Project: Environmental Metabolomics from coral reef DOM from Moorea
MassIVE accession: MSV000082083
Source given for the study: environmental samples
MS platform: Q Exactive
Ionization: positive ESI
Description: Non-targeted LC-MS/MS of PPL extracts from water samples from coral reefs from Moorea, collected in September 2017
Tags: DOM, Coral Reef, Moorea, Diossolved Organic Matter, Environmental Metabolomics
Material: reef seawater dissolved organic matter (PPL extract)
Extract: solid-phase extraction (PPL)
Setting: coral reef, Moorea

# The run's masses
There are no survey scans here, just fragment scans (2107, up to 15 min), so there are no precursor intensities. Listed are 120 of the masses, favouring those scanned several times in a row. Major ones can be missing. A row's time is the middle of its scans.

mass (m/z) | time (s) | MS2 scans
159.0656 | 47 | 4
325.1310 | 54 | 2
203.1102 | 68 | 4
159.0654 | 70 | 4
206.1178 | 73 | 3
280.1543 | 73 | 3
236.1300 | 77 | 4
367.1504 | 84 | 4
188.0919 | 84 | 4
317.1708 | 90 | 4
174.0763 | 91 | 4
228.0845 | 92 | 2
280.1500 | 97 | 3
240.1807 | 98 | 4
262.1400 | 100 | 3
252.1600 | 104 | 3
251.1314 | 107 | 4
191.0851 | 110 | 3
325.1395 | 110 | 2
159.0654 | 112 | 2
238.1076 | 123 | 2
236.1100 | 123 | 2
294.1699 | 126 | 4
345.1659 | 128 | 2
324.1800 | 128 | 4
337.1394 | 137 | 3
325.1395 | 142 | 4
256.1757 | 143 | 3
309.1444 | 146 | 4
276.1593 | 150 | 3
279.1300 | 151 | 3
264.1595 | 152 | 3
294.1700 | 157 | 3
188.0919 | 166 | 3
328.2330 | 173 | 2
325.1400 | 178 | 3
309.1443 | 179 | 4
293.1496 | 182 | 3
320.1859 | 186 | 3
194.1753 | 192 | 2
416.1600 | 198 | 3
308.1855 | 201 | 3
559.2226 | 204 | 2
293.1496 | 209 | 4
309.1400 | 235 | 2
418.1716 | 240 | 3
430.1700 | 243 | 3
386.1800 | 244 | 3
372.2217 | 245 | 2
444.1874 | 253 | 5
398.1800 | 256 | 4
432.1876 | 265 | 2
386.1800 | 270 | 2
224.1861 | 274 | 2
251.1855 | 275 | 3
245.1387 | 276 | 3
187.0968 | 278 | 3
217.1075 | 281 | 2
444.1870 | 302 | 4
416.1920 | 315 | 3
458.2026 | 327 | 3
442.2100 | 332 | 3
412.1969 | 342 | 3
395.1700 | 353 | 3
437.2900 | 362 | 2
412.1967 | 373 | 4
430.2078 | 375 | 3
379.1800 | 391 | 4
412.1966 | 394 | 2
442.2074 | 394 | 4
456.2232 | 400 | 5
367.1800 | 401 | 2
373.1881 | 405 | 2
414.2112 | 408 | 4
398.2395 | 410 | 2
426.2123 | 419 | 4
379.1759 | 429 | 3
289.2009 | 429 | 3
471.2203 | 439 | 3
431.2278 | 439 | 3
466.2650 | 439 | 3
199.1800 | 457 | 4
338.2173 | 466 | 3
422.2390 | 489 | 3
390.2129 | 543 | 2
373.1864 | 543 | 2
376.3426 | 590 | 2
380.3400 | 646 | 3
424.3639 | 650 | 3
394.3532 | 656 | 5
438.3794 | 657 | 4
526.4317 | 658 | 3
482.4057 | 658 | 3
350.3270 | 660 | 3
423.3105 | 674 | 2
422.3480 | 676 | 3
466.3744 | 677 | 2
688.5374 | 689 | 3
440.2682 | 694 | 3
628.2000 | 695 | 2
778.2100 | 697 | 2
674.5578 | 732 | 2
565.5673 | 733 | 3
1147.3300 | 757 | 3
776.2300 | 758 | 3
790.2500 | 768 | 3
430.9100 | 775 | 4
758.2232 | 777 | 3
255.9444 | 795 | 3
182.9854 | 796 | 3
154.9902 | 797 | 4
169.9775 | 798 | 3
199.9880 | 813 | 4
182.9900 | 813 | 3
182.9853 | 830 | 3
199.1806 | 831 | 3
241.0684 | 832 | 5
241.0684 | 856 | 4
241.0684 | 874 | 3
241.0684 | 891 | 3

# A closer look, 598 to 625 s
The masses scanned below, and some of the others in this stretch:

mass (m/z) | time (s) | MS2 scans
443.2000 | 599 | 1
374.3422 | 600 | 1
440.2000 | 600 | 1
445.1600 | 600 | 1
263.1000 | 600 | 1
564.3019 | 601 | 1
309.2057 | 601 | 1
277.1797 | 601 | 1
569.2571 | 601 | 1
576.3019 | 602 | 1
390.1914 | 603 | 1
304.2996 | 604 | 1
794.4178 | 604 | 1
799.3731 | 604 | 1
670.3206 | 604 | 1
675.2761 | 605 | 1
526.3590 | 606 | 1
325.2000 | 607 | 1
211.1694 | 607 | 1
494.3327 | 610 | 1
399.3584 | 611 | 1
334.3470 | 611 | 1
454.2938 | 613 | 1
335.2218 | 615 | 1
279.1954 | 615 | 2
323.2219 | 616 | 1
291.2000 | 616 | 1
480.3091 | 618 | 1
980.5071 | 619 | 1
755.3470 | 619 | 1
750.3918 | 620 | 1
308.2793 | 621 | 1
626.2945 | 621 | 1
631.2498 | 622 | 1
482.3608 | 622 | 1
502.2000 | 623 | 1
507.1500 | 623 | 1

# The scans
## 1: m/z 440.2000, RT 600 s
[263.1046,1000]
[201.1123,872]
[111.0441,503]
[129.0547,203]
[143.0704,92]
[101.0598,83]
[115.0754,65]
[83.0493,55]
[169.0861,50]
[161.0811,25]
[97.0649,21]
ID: By mass alone: 143.0704 C7H11O3+, 129.0547 C6H9O3+, 115.0754 C6H11O2+, 111.0441 C6H7O2+, 101.0598 C5H9O2+, 83.0493 C5H7O+.

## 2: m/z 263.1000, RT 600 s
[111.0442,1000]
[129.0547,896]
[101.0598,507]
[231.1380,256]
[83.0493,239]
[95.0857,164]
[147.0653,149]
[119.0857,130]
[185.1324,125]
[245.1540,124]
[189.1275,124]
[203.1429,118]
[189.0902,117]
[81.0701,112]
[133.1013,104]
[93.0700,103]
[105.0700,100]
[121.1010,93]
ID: By mass alone: 129.0547 C6H9O3+, 111.0442 C6H7O2+, 105.0700 C8H9+, 101.0598 C5H9O2+, 95.0857 C7H11+, 93.0700 C7H9+, 83.0493 C5H7O+, 81.0701 C6H9+.

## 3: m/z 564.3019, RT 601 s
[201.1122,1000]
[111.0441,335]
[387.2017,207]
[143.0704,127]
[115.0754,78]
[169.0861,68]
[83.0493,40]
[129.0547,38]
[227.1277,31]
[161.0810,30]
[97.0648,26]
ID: The ion is C26H46NO12+. Class: Carboxylic acids and derivatives.
Annotated peaks:
  387.2017 = C19H31O8+
  201.1122 = C10H17O4+
  169.0861 = C9H13O3+
  143.0704 = C7H11O3+
  115.0754 = C6H11O2+
  111.0441 = C6H7O2+
  83.0493 = C5H7O+

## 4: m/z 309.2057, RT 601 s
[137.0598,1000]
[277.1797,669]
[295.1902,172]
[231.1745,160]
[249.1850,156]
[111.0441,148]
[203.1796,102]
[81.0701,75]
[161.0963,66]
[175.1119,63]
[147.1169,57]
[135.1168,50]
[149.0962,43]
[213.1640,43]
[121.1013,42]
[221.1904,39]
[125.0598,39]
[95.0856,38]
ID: Ion C18H29O4+, likely [M+H]+ of C18H28O4; structure open.
Annotated peaks:
  295.1902 = C17H27O4+ loss of CH2
  277.1797 = C17H25O3+ loss of CH4O
  249.1850 = C16H25O2+ loss of C2H4O2
  231.1745 = C16H23O+ loss of C2H6O3
  213.1640 = C16H21+
  203.1796 = C15H23+
  175.1119 = C12H15O+
  161.0963 = C11H13O+
  149.0962 = C10H13O+
  147.1169 = C11H15+
  137.0598 = C8H9O2+
  135.1168 = C10H15+
  121.1013 = C9H13+
  111.0441 = C6H7O2+
  81.0701 = C6H9+

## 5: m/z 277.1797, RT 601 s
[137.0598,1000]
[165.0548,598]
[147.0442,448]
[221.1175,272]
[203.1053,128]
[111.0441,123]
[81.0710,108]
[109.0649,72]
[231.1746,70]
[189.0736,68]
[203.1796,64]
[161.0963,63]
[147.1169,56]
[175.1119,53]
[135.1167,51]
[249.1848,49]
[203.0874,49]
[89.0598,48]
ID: The ion is C17H25O3+.
Annotated peaks:
  249.1848 = C16H25O2+ loss of CO
  231.1746 = C16H23O+ loss of CH2O2
  221.1175 = C13H17O3+ loss of C4H8
  203.1796 = C15H23+ loss of C2H2O3
  175.1119 = C12H15O+
  165.0548 = C9H9O3+
  161.0963 = C11H13O+
  147.1169 = C11H15+
  147.0442 = C9H7O2+
  137.0598 = C8H9O2+
  135.1167 = C10H15+
  111.0441 = C6H7O2+
  109.0649 = C7H9O+
  81.0710 = C6H9+

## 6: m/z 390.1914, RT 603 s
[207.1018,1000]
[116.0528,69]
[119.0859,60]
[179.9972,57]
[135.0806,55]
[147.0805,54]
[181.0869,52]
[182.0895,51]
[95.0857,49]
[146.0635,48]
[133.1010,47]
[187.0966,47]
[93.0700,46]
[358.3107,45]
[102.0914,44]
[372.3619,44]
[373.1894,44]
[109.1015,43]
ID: Ion C21H28NO6+, likely [M+NH4]+ of C21H24O6; structure open.
Annotated peaks:
  207.1018 = C12H15O3+
  187.0966 = C9H15O4+
  181.0869 = C10H13O3+
  147.0805 = C10H11O+
  135.0806 = C9H11O+
  133.1010 = C10H13+
  119.0859 = C9H11+
  109.1015 = C8H13+
  95.0857 = C7H11+
  93.0700 = C7H9+

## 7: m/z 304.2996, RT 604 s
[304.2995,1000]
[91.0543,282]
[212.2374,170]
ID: Benzododecinium, CCCCCCCCCCCC[N+](C)(C)Cc1ccccc1 or a close isomer (C21H38N, [M]+). Class: Benzene and substituted derivatives.
Annotated peaks:
  304.2995 = C21H38N+ (precursor)
  212.2374 = C14H30N+ loss of C7H8
  91.0543 = C7H7+

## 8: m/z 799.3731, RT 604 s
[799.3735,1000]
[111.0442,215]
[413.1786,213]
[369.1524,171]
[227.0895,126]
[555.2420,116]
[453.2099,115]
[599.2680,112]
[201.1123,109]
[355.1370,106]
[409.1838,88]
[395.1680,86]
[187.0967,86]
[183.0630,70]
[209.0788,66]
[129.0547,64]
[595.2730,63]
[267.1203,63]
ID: Ion C37H60NaO17+, likely [M+Na]+ of C37H60O17; structure open.
Annotated peaks:
  799.3735 = C37H60NaO17+ (precursor)
  595.2730 = C28H44NaO12+
  453.2099 = C21H34NaO9+
  413.1786 = C18H30NaO9+
  409.1838 = C19H30NaO8+
  395.1680 = C18H28NaO8+
  369.1524 = C16H26NaO8+
  355.1370 = C15H24NaO8+
  267.1203 = C12H20NaO5+
  227.0895 = C9H16NaO5+
  209.0788 = C9H14NaO4+
  201.1123 = C10H17O4+
  187.0967 = C9H15O4+
  183.0630 = C7H12NaO4+
  129.0547 = C6H9O3+
  111.0442 = C6H7O2+

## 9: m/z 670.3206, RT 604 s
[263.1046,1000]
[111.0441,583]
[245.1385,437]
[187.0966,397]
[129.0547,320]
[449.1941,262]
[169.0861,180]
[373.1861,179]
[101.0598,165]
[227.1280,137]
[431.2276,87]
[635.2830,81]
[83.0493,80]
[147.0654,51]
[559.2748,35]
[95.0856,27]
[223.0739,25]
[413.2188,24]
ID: By mass alone: 147.0654 C6H11O4+, 129.0547 C6H9O3+, 111.0441 C6H7O2+, 101.0598 C5H9O2+, 83.0493 C5H7O+. Candidate ion formulas, none certain: C29H53NO14P+ 0.31; C34H49NNaO11+ 0.09.

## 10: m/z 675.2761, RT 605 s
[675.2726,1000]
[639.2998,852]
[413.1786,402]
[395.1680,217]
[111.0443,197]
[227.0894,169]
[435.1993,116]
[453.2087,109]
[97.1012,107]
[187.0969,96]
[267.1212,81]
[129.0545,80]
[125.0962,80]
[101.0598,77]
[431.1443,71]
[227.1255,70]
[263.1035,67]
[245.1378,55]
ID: Precursor loses HCl to 639.2998. By mass alone: 129.0545 C6H9O3+, 125.0962 C8H13O+, 111.0443 C6H7O2+, 101.0598 C5H9O2+, 97.1012 C7H13+.

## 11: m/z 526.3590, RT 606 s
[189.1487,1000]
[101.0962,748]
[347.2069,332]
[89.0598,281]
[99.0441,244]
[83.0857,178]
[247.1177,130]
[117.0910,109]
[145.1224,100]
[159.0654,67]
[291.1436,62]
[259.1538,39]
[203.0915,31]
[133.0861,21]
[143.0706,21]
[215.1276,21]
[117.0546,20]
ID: Tentatively bis[2-[2-(2-butoxyethoxy)ethoxy]ethyl] pentanedioate, CCCCOCCOCCOCCOC(=O)CCCC(=O)OCCOCCOCCOCCCC or a related isomer (C25H48O10, [M+NH4]+).
Annotated peaks:
  247.1177 = C11H19O6+
  189.1487 = C10H21O3+
  159.0654 = C7H11O4+
  145.1224 = C8H17O2+
  117.0910 = C6H13O2+
  101.0962 = C6H13O+
  99.0441 = C5H7O2+
  89.0598 = C4H9O2+
  83.0857 = C6H11+
Ranked candidates for C25H48O10 [M+NH4]+:
  bis[2-[2-(2-butoxyethoxy)ethoxy]ethyl] pentanedioate, CCCCOCCOCCOCCOC(=O)CCCC(=O)OCCOCCOCCOCCCC, p=0.18
  something else, p=0.82

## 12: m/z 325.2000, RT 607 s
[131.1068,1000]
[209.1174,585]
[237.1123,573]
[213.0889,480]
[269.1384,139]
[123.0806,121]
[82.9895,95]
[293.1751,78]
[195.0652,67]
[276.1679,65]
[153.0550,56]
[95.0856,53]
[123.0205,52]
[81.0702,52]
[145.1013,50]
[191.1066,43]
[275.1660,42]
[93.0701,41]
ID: Ion C18H29O5+, likely [M+H]+ of C18H28O5; structure open.
Annotated peaks:
  293.1751 = C17H25O4+ loss of CH4O
  269.1384 = C14H21O5+ loss of C4H8
  237.1123 = C13H17O4+ loss of C5H12O
  209.1174 = C12H17O3+
  195.0652 = C10H11O4+
  191.1066 = C12H15O2+
  153.0550 = C8H9O3+
  145.1013 = C11H13+
  131.1068 = C7H15O2+
  123.0806 = C8H11O+
  95.0856 = C7H11+
  93.0701 = C7H9+
  81.0702 = C6H9+

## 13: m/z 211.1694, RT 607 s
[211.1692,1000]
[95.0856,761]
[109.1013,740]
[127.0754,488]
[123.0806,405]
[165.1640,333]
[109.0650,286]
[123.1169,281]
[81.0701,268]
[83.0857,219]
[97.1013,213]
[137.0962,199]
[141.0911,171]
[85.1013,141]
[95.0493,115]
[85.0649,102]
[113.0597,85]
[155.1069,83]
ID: Ion C13H23O2+, likely [M+H]+ of C13H22O2; structure open.
Annotated peaks:
  211.1692 = C13H23O2+ (precursor)
  165.1640 = C12H21+ loss of CH2O2
  155.1069 = C9H15O2+ loss of C4H8
  141.0911 = C8H13O2+ loss of C5H10
  137.0962 = C9H13O+ loss of C4H10O
  127.0754 = C7H11O2+ loss of C6H12
  123.1169 = C9H15+ loss of C4H8O2
  123.0806 = C8H11O+ loss of C5H12O
  113.0597 = C6H9O2+ loss of C7H14
  109.1013 = C8H13+
  109.0650 = C7H9O+
  97.1013 = C7H13+
  95.0856 = C7H11+
  95.0493 = C6H7O+
  85.1013 = C6H13+
  85.0649 = C5H9O+
  83.0857 = C6H11+
  81.0701 = C6H9+

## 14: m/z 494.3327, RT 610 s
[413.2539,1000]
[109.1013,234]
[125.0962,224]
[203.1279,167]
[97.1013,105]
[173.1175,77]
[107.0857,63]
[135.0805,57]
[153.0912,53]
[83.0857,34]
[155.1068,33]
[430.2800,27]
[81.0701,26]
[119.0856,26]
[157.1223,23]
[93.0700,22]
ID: Ion C24H48NO9+, likely [M+NH4]+ of C24H44O9; structure open.
Annotated peaks:
  413.2539 = C22H37O7+
  203.1279 = C10H19O4+
  173.1175 = C9H17O3+
  153.0912 = C9H13O2+
  135.0805 = C9H11O+
  125.0962 = C8H13O+
  109.1013 = C8H13+
  107.0857 = C8H11+
  97.1013 = C7H13+

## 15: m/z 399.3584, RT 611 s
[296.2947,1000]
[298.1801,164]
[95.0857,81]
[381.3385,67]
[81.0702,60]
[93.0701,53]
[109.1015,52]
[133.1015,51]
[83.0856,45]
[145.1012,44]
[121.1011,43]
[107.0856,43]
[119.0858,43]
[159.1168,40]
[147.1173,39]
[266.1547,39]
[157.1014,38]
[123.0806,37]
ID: Likely pendecamaine, CCCCCCCCCCCCCCCC(=O)NCCC[N+](C)(C)CC(=O)[O-] or a close isomer (C23H46N2O3, [M+H]+). This scan alone may not settle the call.
Annotated peaks:
  296.2947 = C19H38NO+
  159.1168 = C12H15+
  145.1012 = C11H13+
  133.1015 = C10H13+
  121.1011 = C9H13+
  119.0858 = C9H11+
  109.1015 = C8H13+
  107.0856 = C8H11+
  95.0857 = C7H11+
  93.0701 = C7H9+
  83.0856 = C6H11+
  81.0702 = C6H9+

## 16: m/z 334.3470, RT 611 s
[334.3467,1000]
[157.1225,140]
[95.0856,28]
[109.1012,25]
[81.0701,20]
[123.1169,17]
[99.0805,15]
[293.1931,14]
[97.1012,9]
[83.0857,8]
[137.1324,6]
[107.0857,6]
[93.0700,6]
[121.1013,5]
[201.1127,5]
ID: By mass alone: 123.1169 C9H15+, 109.1012 C8H13+, 99.0805 C6H11O+, 97.1012 C7H13+, 95.0856 C7H11+, 83.0857 C6H11+, 81.0701 C6H9+.

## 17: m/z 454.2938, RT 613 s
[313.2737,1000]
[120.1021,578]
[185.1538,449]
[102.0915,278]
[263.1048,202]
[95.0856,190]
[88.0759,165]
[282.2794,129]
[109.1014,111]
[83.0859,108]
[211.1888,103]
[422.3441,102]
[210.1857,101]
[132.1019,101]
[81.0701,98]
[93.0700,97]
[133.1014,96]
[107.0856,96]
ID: lysophosphatidylethanolamine; LPE 16:0; C21H44NO7P; [M+H]+.
Annotated peaks:
  313.2737 = C19H37O3+
  282.2794 = C18H36NO+
  210.1857 = C13H24NO+
  185.1538 = C11H21O2+
  133.1014 = C10H13+
  132.1019 = C6H14NO2+
  120.1021 = C5H14NO2+
  109.1014 = C8H13+
  107.0856 = C8H11+
  102.0915 = C5H12NO+
  95.0856 = C7H11+
  93.0700 = C7H9+
  88.0759 = C4H10NO+
  83.0859 = C6H11+
  81.0701 = C6H9+

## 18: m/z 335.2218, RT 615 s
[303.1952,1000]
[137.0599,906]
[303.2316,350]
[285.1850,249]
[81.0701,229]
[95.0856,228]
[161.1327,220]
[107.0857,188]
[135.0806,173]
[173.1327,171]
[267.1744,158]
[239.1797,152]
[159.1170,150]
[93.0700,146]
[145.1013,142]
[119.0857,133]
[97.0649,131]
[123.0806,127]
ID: The ion is C20H31O4+.
Annotated peaks:
  303.1952 = C19H27O3+ loss of CH4O
  285.1850 = C19H25O2+
  267.1744 = C19H23O+
  239.1797 = C18H23+
  173.1327 = C13H17+
  161.1327 = C12H17+
  159.1170 = C12H15+
  145.1013 = C11H13+
  137.0599 = C8H9O2+
  135.0806 = C9H11O+
  123.0806 = C8H11O+
  119.0857 = C9H11+
  107.0857 = C8H11+
  97.0649 = C6H9O+
  95.0856 = C7H11+
  93.0700 = C7H9+
  81.0701 = C6H9+

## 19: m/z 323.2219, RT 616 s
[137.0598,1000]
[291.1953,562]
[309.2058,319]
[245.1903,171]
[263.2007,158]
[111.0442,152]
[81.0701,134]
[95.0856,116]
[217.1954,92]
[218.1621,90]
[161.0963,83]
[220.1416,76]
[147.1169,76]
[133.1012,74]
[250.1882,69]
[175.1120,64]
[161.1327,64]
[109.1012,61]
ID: The ion is C19H31O4+.
Annotated peaks:
  309.2058 = C18H29O4+ loss of CH2
  291.1953 = C18H27O3+ loss of CH4O
  263.2007 = C17H27O2+ loss of C2H4O2
  245.1903 = C17H25O+ loss of C2H6O3
  217.1954 = C16H25+
  175.1120 = C12H15O+
  161.1327 = C12H17+
  161.0963 = C11H13O+
  147.1169 = C11H15+
  137.0598 = C8H9O2+
  133.1012 = C10H13+
  111.0442 = C6H7O2+
  109.1012 = C8H13+
  95.0856 = C7H11+
  81.0701 = C6H9+

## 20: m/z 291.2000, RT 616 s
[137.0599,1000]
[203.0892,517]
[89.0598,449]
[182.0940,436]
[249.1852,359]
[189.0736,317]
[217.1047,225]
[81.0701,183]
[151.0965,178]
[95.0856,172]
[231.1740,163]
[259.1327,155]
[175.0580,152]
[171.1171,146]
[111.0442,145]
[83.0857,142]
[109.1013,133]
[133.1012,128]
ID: By mass alone: 89.0598 C4H9O2+, 83.0857 C6H11+, 81.0701 C6H9+.

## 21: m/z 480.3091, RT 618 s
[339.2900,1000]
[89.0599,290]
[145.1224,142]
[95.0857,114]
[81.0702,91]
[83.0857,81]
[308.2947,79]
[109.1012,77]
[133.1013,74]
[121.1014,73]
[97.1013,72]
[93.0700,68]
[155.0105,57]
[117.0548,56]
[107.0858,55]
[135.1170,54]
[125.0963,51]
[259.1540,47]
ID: Fragments are those of a lysophosphatidylethanolamine. Mass fits LPE 18:1, C23H46NO7P, as [M+H]+.
Annotated peaks:
  339.2900 = C21H39O3+
  308.2947 = C20H38NO+
  155.0105 = C3H8O5P+
  145.1224 = C8H17O2+
  135.1170 = C10H15+
  133.1013 = C10H13+
  125.0963 = C8H13O+
  121.1014 = C9H13+
  117.0548 = C5H9O3+
  109.1012 = C8H13+
  107.0858 = C8H11+
  97.1013 = C7H13+
  95.0857 = C7H11+
  93.0700 = C7H9+
  89.0599 = C4H9O2+
  83.0857 = C6H11+
  81.0702 = C6H9+

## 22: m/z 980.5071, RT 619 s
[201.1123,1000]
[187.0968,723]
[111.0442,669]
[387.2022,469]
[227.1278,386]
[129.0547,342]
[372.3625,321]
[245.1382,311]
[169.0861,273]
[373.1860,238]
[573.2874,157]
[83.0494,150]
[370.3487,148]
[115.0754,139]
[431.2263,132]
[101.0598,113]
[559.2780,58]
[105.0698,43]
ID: By mass alone: 129.0547 C6H9O3+, 115.0754 C6H11O2+, 111.0442 C6H7O2+, 101.0598 C5H9O2+, 83.0494 C5H7O+.

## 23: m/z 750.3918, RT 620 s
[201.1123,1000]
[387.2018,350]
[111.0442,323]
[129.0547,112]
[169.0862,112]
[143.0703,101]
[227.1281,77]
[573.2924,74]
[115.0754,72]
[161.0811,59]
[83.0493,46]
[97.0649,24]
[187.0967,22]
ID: Ion C35H60NO16+, likely [M+NH4]+ of C35H56O16; structure open. Class: Carboxylic acids and derivatives.
Annotated peaks:
  573.2924 = C28H45O12+
  387.2018 = C19H31O8+
  227.1281 = C12H19O4+
  201.1123 = C10H17O4+
  169.0862 = C9H13O3+
  161.0811 = C7H13O4+
  143.0703 = C7H11O3+
  129.0547 = C6H9O3+
  115.0754 = C6H11O2+
  111.0442 = C6H7O2+
  83.0493 = C5H7O+

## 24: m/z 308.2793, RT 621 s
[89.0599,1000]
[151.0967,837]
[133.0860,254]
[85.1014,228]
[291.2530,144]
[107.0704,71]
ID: Tentatively 2-[2-(2-decoxyethoxy)ethoxy]ethanol, CCCCCCCCCCOCCOCCOCCO or a related isomer (C16H34O4, [M+NH4]+). Class: Organooxygen compounds.
Annotated peaks:
  291.2530 = C16H35O4+ loss of NH3
  151.0967 = C6H15O4+
  107.0704 = C4H11O3+
  85.1014 = C6H13+

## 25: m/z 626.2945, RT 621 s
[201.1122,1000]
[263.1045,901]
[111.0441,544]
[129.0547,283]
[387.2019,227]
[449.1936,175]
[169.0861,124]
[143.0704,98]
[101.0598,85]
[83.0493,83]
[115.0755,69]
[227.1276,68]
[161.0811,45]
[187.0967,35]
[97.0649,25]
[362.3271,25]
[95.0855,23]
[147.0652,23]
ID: Ion formula probably C28H49ClNO12+.
Annotated peaks:
  449.1936 = C21H34ClO8+
  387.2019 = C19H31O8+
  263.1045 = C12H20ClO4+
  227.1276 = C12H19O4+
  201.1122 = C10H17O4+
  169.0861 = C9H13O3+
  161.0811 = C7H13O4+
  143.0704 = C7H11O3+
  129.0547 = C6H9O3+
  115.0755 = C6H11O2+
  111.0441 = C6H7O2+
  101.0598 = C5H9O2+
  83.0493 = C5H7O+

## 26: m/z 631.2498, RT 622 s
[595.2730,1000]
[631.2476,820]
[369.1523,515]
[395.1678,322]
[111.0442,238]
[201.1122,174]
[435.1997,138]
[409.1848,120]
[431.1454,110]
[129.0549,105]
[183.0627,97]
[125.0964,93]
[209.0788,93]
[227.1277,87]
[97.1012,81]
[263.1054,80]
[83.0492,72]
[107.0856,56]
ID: Ion formula probably C28H45ClNaO12+.
Annotated peaks:
  631.2476 = C28H45ClNaO12+ (precursor)
  595.2730 = C28H44NaO12+ loss of HCl
  395.1678 = C18H28NaO8+
  369.1523 = C16H26NaO8+
  227.1277 = C12H19O4+
  209.0788 = C9H14NaO4+
  201.1122 = C10H17O4+
  183.0627 = C7H12NaO4+
  129.0549 = C6H9O3+
  125.0964 = C8H13O+
  111.0442 = C6H7O2+
  107.0856 = C8H11+
  97.1012 = C7H13+
  83.0492 = C5H7O+

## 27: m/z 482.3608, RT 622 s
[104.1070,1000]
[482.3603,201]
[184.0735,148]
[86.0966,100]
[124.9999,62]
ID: Probably LPC O-16:0, C24H52NO6P, as [M+H]+.
Annotated peaks:
  482.3603 = C24H53NO6P+ (precursor)
  184.0735 = C5H15NO4P+
  124.9999 = C2H6O4P+
  104.1070 = C5H14NO+
  86.0966 = C5H12N+

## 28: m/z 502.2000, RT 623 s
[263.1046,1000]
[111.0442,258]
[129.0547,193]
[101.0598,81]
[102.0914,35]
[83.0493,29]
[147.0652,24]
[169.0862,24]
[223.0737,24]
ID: By mass alone: 129.0547 C6H9O3+, 111.0442 C6H7O2+, 101.0598 C5H9O2+. Candidate ion formulas, none certain: C26H33NO7P+ 0.42.

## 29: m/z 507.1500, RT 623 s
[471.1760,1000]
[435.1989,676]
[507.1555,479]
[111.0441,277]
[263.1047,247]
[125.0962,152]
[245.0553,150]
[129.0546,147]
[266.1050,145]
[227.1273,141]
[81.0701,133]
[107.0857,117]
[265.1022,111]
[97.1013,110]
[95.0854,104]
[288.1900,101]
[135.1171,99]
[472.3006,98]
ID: By mass alone: 135.1171 C10H15+, 129.0546 C6H9O3+, 125.0962 C8H13O+, 111.0441 C6H7O2+, 107.0857 C8H11+, 97.1013 C7H13+, 95.0854 C7H11+, 81.0701 C6H9+.

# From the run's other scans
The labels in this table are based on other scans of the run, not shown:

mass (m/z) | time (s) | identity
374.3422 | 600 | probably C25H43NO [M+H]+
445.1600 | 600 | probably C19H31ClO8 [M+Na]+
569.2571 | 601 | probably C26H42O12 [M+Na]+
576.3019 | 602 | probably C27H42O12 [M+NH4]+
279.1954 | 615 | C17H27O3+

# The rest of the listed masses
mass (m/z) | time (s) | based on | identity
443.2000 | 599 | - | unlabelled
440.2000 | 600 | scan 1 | unlabelled
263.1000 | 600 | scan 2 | unlabelled
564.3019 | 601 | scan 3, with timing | probably [M+NH4]+ of the molecule that gives 569.2571 (C26H42O12)
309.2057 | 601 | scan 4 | probably C18H28O4 [M+H]+
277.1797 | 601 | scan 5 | C17H25O3+
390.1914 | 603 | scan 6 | probably C21H24O6 [M+NH4]+
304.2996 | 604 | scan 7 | Benzododecinium or an isomer, C21H38N [M]+, usually a lab contaminant
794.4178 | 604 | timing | probably [M+NH4]+ of the molecule that gives 799.3731 (C37H60O17)
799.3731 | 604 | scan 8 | probably C37H60O17 [M+Na]+
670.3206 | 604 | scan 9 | unlabelled
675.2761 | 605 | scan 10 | unlabelled
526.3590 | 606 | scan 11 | tentatively bis[2-[2-(2-butoxyethoxy)ethoxy]ethyl] pentanedioate or an isomer, C25H48O10 [M+NH4]+, usually a lab contaminant
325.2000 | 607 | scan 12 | probably C18H28O5 [M+H]+
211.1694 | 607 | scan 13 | probably C13H22O2 [M+H]+
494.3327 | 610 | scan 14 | probably C24H44O9 [M+NH4]+
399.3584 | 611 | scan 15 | likely pendecamaine or an isomer, C23H46N2O3 [M+H]+, usually a lab contaminant
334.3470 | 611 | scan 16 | unlabelled
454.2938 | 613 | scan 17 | LPE 16:0, C21H44NO7P [M+H]+
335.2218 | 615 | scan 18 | C20H31O4+
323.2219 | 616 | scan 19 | C19H31O4+
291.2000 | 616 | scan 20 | unlabelled
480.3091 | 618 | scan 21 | LPE 18:1, C23H46NO7P [M+H]+
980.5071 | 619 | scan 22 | unlabelled
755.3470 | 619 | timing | probably [M+Na]+ of the molecule that gives 750.3918 (C35H56O16)
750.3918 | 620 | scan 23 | probably C35H56O16 [M+NH4]+
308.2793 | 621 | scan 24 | tentatively 2-[2-(2-decoxyethoxy)ethoxy]ethanol or an isomer, C16H34O4 [M+NH4]+, usually a lab contaminant
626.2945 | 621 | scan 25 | tentatively C28H49ClNO12+
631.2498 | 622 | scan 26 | tentatively C28H45ClNaO12+
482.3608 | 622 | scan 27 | likely LPC O-16:0, C24H52NO6P [M+H]+
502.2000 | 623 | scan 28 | unlabelled
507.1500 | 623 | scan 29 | unlabelled

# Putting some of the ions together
- At 601 s, 2 masses probably come from one molecule, C26H42O12: 569.2571 [M+Na]+ and 564.3019 [M+NH4]+.
- At 604 s, 2 masses probably come from one molecule, C37H60O17: 799.3731 [M+Na]+ and 794.4178 [M+NH4]+.
- At 620 s, 2 masses probably come from one molecule, C35H56O16: 750.3918 [M+NH4]+ and 755.3470 [M+Na]+.